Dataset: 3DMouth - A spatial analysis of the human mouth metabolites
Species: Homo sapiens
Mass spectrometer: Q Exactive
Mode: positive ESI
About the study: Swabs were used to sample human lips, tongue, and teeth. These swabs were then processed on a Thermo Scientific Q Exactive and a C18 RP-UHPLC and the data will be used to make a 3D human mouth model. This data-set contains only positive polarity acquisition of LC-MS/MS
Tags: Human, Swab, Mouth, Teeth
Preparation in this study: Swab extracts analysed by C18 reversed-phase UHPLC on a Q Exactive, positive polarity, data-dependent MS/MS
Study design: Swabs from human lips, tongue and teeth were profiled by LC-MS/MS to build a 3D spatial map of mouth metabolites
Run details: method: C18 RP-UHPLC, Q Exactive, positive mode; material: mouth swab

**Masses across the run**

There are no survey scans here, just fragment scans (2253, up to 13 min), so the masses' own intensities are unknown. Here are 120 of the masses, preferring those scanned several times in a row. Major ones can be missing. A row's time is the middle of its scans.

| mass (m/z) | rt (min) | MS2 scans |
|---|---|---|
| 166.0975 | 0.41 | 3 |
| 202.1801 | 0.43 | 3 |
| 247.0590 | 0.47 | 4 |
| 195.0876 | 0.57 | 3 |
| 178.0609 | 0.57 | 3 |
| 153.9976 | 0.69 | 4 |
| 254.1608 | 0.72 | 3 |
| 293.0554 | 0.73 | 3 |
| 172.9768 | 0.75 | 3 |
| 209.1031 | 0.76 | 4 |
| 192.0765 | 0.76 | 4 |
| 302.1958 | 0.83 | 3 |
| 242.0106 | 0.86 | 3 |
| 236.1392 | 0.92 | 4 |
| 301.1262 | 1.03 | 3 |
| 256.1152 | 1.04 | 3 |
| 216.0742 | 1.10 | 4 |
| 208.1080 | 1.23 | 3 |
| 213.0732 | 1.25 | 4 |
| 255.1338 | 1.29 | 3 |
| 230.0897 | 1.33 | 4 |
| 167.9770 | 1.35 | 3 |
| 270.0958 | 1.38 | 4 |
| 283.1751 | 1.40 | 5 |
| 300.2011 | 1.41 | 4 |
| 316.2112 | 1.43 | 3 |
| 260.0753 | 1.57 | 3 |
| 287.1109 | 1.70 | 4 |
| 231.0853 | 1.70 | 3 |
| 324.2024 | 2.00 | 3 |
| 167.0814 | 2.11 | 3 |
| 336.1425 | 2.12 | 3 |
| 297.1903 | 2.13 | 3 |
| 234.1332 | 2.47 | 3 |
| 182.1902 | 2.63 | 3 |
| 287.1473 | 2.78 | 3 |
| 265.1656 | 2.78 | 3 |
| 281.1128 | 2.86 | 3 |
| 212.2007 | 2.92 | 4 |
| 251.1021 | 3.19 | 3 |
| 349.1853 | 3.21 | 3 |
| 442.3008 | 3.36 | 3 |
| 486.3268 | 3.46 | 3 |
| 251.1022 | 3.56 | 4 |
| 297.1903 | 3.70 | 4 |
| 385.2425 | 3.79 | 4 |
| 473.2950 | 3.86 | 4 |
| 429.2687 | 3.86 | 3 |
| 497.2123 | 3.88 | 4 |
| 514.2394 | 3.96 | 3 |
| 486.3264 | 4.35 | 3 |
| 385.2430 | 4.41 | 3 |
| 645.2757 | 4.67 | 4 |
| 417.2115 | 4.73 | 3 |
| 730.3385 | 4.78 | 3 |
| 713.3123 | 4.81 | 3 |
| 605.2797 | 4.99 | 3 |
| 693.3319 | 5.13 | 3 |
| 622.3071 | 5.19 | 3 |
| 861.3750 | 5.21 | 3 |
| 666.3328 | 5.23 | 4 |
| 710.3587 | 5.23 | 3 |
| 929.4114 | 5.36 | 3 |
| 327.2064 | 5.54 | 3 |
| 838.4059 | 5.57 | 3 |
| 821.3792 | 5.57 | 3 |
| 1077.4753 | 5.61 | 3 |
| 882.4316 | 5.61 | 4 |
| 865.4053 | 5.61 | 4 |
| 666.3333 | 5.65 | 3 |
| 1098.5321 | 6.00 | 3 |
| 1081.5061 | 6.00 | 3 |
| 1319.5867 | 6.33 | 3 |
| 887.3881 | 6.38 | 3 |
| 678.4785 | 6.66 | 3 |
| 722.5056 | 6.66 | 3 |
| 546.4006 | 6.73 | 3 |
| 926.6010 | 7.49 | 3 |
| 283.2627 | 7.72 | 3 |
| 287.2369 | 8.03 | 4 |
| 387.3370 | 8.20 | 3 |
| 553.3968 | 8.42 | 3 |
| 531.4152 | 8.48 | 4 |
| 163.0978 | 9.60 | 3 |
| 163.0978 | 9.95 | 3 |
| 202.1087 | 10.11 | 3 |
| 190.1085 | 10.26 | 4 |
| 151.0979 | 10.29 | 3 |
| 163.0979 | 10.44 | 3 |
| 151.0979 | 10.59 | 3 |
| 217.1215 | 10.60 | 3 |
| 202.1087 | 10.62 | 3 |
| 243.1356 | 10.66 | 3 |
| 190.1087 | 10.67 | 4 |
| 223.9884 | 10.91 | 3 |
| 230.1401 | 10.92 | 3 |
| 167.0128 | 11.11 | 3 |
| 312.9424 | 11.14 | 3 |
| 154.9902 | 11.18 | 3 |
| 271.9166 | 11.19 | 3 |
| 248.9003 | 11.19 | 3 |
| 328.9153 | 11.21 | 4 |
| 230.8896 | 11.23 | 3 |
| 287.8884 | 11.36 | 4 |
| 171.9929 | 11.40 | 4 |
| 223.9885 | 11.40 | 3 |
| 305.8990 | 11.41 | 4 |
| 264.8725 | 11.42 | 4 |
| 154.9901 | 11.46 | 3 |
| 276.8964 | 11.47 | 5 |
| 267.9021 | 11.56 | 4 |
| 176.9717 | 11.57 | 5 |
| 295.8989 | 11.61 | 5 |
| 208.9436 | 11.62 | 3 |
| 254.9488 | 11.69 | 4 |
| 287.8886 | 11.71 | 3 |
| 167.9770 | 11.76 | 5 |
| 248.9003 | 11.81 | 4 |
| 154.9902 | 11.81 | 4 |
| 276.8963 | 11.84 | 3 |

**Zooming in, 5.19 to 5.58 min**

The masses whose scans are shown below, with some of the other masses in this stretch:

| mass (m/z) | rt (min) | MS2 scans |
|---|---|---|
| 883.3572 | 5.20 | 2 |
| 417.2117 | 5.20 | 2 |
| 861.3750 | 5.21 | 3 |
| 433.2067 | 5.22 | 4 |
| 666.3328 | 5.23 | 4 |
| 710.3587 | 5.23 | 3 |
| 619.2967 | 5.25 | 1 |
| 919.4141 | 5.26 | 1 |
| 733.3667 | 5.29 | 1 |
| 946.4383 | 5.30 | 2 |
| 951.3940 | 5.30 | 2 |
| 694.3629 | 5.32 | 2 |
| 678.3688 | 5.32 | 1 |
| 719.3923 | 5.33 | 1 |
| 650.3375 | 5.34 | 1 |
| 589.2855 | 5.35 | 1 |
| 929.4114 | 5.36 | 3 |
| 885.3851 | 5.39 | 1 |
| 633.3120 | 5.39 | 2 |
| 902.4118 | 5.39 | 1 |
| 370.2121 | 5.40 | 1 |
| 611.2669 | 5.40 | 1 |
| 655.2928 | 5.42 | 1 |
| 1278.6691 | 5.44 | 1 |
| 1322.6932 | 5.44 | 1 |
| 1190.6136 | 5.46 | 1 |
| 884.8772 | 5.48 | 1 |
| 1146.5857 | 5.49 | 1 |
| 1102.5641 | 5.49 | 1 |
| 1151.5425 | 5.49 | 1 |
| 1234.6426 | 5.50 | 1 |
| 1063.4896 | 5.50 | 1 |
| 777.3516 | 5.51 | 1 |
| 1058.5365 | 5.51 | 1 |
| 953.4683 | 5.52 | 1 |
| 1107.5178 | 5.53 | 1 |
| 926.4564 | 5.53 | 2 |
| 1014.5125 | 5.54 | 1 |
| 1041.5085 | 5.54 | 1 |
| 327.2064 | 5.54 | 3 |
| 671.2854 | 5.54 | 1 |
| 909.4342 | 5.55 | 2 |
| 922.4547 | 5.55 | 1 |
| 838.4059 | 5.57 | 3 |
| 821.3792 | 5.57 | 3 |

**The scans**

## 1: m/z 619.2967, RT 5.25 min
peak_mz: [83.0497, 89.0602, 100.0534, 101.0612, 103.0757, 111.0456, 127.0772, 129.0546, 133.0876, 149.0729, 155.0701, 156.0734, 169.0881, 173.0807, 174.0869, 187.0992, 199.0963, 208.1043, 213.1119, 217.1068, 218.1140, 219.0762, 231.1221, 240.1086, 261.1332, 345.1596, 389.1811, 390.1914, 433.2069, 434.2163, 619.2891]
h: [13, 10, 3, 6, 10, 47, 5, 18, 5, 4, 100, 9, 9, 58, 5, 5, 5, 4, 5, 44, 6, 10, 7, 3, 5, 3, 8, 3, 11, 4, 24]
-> Best ion formula, uncertain: C29H47O14+. This ion alone may not settle the call. Confidence 0.58.
Fragment ions: 433.2069 C20H33O10+ | 389.1811 C18H29O9+ | 261.1332 C12H21O6+ | 231.1221 C11H19O5+ | 217.1068 C10H17O5+ | 213.1119 C11H17O4+ | 199.0963 C10H15O4+ | 173.0807 C8H13O4+ | 129.0546 C6H9O3+ | 127.0772 C7H11O2+ | 111.0456 C6H7O2+ | 103.0757 C5H11O2+ | 101.0612 C5H9O2+ | 89.0602 C4H9O2+ | 83.0497 C5H7O+

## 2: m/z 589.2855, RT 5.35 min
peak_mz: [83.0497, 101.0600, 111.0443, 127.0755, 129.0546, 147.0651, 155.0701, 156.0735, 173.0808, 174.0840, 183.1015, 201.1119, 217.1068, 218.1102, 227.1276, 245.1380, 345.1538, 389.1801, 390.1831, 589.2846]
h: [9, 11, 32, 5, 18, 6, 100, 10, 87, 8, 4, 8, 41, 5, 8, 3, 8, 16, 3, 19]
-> Best ion formula, uncertain: C28H45O13+. Confidence 0.85.
Fragment ions: 589.2846 C28H45O13+ precursor | 389.1801 C18H29O9+ | 345.1538 C16H25O8+ | 227.1276 C12H19O4+ | 217.1068 C10H17O5+ | 201.1119 C10H17O4+ | 183.1015 C10H15O3+ | 173.0808 C8H13O4+ | 147.0651 C6H11O4+ | 129.0546 C6H9O3+ | 127.0755 C7H11O2+ | 111.0443 C6H7O2+ | 101.0600 C5H9O2+ | 83.0497 C5H7O+

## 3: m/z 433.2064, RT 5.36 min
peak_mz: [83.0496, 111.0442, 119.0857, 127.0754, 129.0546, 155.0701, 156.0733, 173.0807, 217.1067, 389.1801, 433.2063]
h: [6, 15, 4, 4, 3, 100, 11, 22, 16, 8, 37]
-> [M+H]+ of C20H32O10; best candidate, uncertain: 1,4,7,14,17,20-hexaoxacyclohexacosane-8,13,21,26-tetrone, O=C1CCCCC(=O)OCCOCCOC(=O)CCCCC(=O)OCCOCCO1. Confidence 0.67. Likely class: Carboxylic acids and derivatives.
Fragment ions: 433.2063 C20H33O10+ precursor | 389.1801 C18H29O9+ loss of C2H4O | 217.1067 C10H17O5+ | 173.0807 C8H13O4+ | 127.0754 C7H11O2+ | 111.0442 C6H7O2+ | 83.0496 C5H7O+
Ranked candidates for C20H32O10 [M+H]+: 1,4,7,14,17,20-hexaoxacyclohexacosane-8,13,21,26-tetrone, O=C1CCCCC(=O)OCCOCCOC(=O)CCCCC(=O)OCCOCCO1, p=0.67 | other, p=0.33

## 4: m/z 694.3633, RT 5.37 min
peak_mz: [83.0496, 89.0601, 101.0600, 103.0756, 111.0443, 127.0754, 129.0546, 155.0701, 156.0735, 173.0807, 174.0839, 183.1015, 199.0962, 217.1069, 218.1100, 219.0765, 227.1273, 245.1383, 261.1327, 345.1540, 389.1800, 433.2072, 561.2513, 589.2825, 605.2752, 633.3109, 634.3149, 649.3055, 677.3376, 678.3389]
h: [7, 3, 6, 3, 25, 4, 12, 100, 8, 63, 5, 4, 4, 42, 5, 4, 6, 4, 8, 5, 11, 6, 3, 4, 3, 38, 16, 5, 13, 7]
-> Best ion formula, uncertain: C32H56NO15+. Confidence 0.53.
Fragment ions: 678.3389 C31H52NO15+ loss of CH4 | 677.3376 C32H53O15+ loss of NH3 | 649.3055 C30H49O15+ loss of C2H7N | 633.3109 C30H49O14+ loss of C2H7NO | 433.2072 C20H33O10+ | 389.1800 C18H29O9+ | 345.1540 C16H25O8+ | 261.1327 C12H21O6+ | 227.1273 C12H19O4+ | 217.1069 C10H17O5+ | 173.0807 C8H13O4+ | 129.0546 C6H9O3+ | 127.0754 C7H11O2+ | 111.0443 C6H7O2+ | 101.0600 C5H9O2+ | 83.0496 C5H7O+

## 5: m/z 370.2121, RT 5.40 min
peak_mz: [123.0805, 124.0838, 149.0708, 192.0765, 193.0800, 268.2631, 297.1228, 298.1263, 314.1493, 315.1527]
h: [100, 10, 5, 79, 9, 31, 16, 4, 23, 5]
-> Likely formula C21H27N3O3 ([M+H]+, ion C21H28N3O3+). Confidence 0.87.
Fragment ions: 314.1493 C17H20N3O3+ loss of C4H8 | 297.1228 C17H17N2O3+ loss of C4H11N | 192.0765 C9H10N3O2+ | 149.0708 C8H9N2O+ | 123.0805 C8H11O+

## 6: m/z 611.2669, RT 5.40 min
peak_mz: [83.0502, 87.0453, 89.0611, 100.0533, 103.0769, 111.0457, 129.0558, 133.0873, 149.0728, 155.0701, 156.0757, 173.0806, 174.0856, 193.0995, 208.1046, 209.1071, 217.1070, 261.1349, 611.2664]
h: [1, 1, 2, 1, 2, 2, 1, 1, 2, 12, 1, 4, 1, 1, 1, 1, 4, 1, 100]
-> Best ion formula, uncertain: C28H44NaO13+. This ion alone may not settle the call. Confidence 0.82.
Fragment ions: 611.2664 C28H44NaO13+ precursor | 261.1349 C12H21O6+ | 173.0806 C8H13O4+ | 129.0558 C6H9O3+ | 111.0457 C6H7O2+ | 103.0769 C5H11O2+ | 89.0611 C4H9O2+ | 87.0453 C4H7O2+ | 83.0502 C5H7O+

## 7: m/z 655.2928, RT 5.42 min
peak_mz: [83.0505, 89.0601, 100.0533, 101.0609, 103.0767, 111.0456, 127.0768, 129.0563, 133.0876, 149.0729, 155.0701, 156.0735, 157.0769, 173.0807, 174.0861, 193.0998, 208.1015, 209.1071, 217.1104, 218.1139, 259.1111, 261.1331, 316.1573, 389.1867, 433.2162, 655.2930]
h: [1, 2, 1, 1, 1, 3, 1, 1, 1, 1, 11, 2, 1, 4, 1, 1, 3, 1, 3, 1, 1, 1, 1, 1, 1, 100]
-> Likely formula C30H48O14 ([M+Na]+, ion C30H48NaO14+). This ion alone may not settle the call. Confidence 0.87.
Fragment ions: 655.2930 C30H48NaO14+ precursor | 173.0807 C8H13O4+ | 129.0563 C6H9O3+ | 127.0768 C7H11O2+ | 111.0456 C6H7O2+ | 103.0767 C5H11O2+ | 101.0609 C5H9O2+ | 89.0601 C4H9O2+ | 83.0505 C5H7O+

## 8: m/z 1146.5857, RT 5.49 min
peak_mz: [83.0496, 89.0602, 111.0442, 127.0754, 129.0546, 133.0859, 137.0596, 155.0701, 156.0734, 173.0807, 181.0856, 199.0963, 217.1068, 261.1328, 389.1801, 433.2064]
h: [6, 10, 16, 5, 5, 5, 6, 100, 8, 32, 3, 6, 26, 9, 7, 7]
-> Likely formula C26H44O13 ([2M+NH4]+, ion C52H92NO26+). Confidence 0.82. Likely class: Carboxylic acids and derivatives. This ion alone may not settle the call.
Fragment ions: 433.2064 C20H33O10+ | 389.1801 C18H29O9+ | 261.1328 C12H21O6+ | 217.1068 C10H17O5+ | 199.0963 C10H15O4+ | 173.0807 C8H13O4+ | 137.0596 C8H9O2+ | 129.0546 C6H9O3+ | 127.0754 C7H11O2+ | 111.0442 C6H7O2+ | 89.0602 C4H9O2+ | 83.0496 C5H7O+

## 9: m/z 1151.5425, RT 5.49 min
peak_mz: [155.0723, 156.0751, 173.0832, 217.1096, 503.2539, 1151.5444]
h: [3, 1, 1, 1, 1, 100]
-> Elutes with scan 8, and the two masses fit one molecule, C26H44O13, as [2M+NH4]+ there and [2M+Na]+ here. So this ion is probably C52H88NaO26+.

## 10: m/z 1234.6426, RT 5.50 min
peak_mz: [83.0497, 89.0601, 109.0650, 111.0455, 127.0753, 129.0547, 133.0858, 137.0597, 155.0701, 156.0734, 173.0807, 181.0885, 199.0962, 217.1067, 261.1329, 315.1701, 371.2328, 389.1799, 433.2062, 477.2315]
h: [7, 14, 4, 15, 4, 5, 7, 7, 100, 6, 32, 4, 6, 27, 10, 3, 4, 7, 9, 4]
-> Best ion formula, uncertain: C56H100NO28+. This ion alone may not settle the call. Confidence 0.59.
Fragment ions: 389.1799 C18H29O9+ | 261.1329 C12H21O6+ | 217.1067 C10H17O5+ | 199.0962 C10H15O4+ | 173.0807 C8H13O4+ | 137.0597 C8H9O2+ | 129.0547 C6H9O3+ | 127.0753 C7H11O2+ | 111.0455 C6H7O2+ | 89.0601 C4H9O2+ | 83.0497 C5H7O+

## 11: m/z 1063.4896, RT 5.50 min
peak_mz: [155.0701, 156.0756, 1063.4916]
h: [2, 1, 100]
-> Best ion formula, uncertain: C48H80NaO24+. This ion alone may not settle the call. Confidence 0.77.

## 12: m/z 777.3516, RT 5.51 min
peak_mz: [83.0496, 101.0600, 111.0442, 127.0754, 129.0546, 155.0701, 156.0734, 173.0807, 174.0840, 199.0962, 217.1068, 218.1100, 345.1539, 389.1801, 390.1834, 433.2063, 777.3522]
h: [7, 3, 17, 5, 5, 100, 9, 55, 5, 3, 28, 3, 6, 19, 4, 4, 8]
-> Likely formula C18H28O9 ([2M+H]+, ion C36H57O18+). This ion alone may not settle the call. Confidence 0.72.
Fragment ions: 777.3522 C36H57O18+ precursor | 389.1801 C18H29O9+ | 345.1539 C16H25O8+ | 217.1068 C10H17O5+ | 173.0807 C8H13O4+ | 129.0546 C6H9O3+ | 127.0754 C7H11O2+ | 111.0442 C6H7O2+ | 83.0496 C5H7O+

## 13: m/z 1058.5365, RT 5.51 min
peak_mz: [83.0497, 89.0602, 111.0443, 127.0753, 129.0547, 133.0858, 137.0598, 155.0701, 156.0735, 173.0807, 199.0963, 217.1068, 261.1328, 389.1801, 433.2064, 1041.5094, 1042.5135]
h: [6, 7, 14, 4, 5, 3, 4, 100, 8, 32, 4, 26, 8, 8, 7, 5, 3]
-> Best ion formula, uncertain: C48H84NO24+. Confidence 0.53.
Fragment ions: 1041.5094 C48H81O24+ loss of NH3 | 433.2064 C20H33O10+ | 389.1801 C18H29O9+ | 261.1328 C12H21O6+ | 217.1068 C10H17O5+ | 199.0963 C10H15O4+ | 173.0807 C8H13O4+ | 137.0598 C8H9O2+ | 129.0547 C6H9O3+ | 127.0753 C7H11O2+ | 111.0443 C6H7O2+ | 89.0602 C4H9O2+ | 83.0497 C5H7O+

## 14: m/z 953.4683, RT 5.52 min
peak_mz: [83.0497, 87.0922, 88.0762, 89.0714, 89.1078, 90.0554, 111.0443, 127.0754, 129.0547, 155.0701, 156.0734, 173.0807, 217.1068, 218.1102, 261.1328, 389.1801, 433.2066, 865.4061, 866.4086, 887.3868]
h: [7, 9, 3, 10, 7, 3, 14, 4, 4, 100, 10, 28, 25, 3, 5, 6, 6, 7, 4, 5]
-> Fragments with one fitting formula: 89.1078 C4H13N2+, 89.0714 C3H9N2O+, 87.0922 C4H11N2+. Formula: undetermined. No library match.

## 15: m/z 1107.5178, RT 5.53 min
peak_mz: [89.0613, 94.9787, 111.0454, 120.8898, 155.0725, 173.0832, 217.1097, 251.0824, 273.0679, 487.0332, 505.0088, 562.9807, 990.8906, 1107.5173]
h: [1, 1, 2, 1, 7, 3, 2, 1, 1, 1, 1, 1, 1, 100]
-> Fragments with one fitting formula: 111.0454 C6H7O2+, 89.0613 C4H9O2+. Formula: undetermined. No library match.

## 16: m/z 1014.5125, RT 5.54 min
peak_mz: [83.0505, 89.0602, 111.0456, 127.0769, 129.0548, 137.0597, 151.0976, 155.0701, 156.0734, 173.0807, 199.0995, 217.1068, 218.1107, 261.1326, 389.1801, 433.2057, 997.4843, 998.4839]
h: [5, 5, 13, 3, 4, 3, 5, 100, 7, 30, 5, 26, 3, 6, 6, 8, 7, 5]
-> Fragments with one fitting formula: 111.0456 C6H7O2+, 83.0505 C5H7O+. Formula: undetermined. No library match.

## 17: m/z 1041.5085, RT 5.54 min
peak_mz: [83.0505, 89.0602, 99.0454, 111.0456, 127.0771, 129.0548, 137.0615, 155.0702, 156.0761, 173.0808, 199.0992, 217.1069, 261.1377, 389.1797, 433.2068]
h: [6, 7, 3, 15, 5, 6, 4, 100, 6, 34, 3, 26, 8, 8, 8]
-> Best ion formula, uncertain: C48H81O24+. This ion alone may not settle the call. Confidence 0.78.
Fragment ions: 433.2068 C20H33O10+ | 389.1797 C18H29O9+ | 217.1069 C10H17O5+ | 173.0808 C8H13O4+ | 129.0548 C6H9O3+ | 127.0771 C7H11O2+ | 111.0456 C6H7O2+ | 89.0602 C4H9O2+ | 83.0505 C5H7O+

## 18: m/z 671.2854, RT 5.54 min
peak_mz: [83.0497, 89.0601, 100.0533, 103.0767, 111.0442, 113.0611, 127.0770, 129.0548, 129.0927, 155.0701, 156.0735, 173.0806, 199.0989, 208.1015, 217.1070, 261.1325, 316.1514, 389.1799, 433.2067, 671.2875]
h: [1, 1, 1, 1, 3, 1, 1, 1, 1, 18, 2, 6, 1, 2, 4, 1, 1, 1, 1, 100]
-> Likely formula C30H48O15 ([M+Na]+, ion C30H48NaO15+). Confidence 0.89. Likely class: Carboxylic acids and derivatives. This ion alone may not settle the call.
Fragment ions: 671.2875 C30H48NaO15+ precursor | 173.0806 C8H13O4+ | 129.0927 C7H13O2+ | 129.0548 C6H9O3+ | 111.0442 C6H7O2+ | 103.0767 C5H11O2+ | 89.0601 C4H9O2+ | 83.0497 C5H7O+

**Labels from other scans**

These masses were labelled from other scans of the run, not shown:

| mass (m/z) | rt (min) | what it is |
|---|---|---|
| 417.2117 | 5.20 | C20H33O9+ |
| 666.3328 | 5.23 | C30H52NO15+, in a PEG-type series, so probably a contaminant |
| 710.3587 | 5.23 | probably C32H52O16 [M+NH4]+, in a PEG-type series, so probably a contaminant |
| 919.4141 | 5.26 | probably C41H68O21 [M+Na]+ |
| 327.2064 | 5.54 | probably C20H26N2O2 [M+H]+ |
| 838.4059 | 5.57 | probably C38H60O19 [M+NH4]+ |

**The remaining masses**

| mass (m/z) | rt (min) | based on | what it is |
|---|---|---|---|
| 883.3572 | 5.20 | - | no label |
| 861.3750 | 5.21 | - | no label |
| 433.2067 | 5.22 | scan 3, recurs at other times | tentatively 1,4,7,14,17,20-hexaoxacyclohexacosane-8,13,21,26-tetrone, C20H32O10 [M+H]+, usually a lab contaminant (perhaps background, or a peak's tail) |
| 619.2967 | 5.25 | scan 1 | tentatively C29H47O14+ |
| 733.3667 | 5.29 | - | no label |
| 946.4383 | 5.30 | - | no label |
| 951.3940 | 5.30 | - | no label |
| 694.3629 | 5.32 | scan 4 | tentatively C32H56NO15+ |
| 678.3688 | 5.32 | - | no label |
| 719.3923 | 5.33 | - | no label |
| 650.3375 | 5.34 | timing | probably [M+NH4]+ of the molecule that gives 655.2928 (C30H48O14) |
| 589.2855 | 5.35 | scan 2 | tentatively C28H45O13+ |
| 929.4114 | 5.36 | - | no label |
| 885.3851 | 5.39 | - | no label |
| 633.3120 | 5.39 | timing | probably [M+H]+ of the molecule that gives 655.2928 (C30H48O14) |
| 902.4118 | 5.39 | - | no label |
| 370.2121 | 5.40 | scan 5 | probably C21H27N3O3 [M+H]+ |
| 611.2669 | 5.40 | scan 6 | tentatively C28H44NaO13+ |
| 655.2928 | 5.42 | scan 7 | probably C30H48O14 [M+Na]+ |
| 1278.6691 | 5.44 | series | likely an ethoxylated polymer, in a series 44.026 Da apart in neutral mass |
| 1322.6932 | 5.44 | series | likely an ethoxylated polymer, in a series 44.026 Da apart in neutral mass |
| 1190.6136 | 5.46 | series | likely an ethoxylated polymer, in a series 44.026 Da apart in neutral mass |
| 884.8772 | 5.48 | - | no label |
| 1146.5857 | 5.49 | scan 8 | probably C26H44O13 [2M+NH4]+, in a PEG-type series, so probably a contaminant |
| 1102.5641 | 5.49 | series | likely an ethoxylated polymer, in a series 44.026 Da apart in neutral mass |
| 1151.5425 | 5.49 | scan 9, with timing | probably [2M+Na]+ of the molecule that gives 1146.5857 (C26H44O13), in a PEG-type series, so probably a contaminant |
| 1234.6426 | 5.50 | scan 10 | tentatively C56H100NO28+, in a PEG-type series, so probably a contaminant |
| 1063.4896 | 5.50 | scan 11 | tentatively C48H80NaO24+ |
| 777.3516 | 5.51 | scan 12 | probably C18H28O9 [2M+H]+ |
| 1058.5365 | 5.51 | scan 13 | tentatively C48H84NO24+, in a PEG-type series, so probably a contaminant |
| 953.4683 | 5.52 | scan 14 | no label |
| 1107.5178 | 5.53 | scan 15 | no label |
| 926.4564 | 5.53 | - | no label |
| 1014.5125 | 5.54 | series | likely an ethoxylated polymer, in a series 44.026 Da apart in neutral mass |
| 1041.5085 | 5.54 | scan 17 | tentatively C48H81O24+ |
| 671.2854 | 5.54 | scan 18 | probably C30H48O15 [M+Na]+ |
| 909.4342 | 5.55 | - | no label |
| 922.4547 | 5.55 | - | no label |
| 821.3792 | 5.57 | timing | probably [M+H]+ of the molecule that gives 838.4059 (C38H60O19) |

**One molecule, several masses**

- At 5.42 min, 3 masses probably come from one molecule, C30H48O14: 655.2928 [M+Na]+, 633.3120 [M+H]+ and 650.3375 [M+NH4]+.
- At 5.49 min, 2 masses probably come from one molecule, C26H44O13, in a PEG-type series, so probably a contaminant: 1146.5857 [2M+NH4]+ and 1151.5425 [2M+Na]+.
- At 5.57 min, 2 masses probably come from one molecule, C38H60O19: 838.4059 [M+NH4]+ and 821.3792 [M+H]+.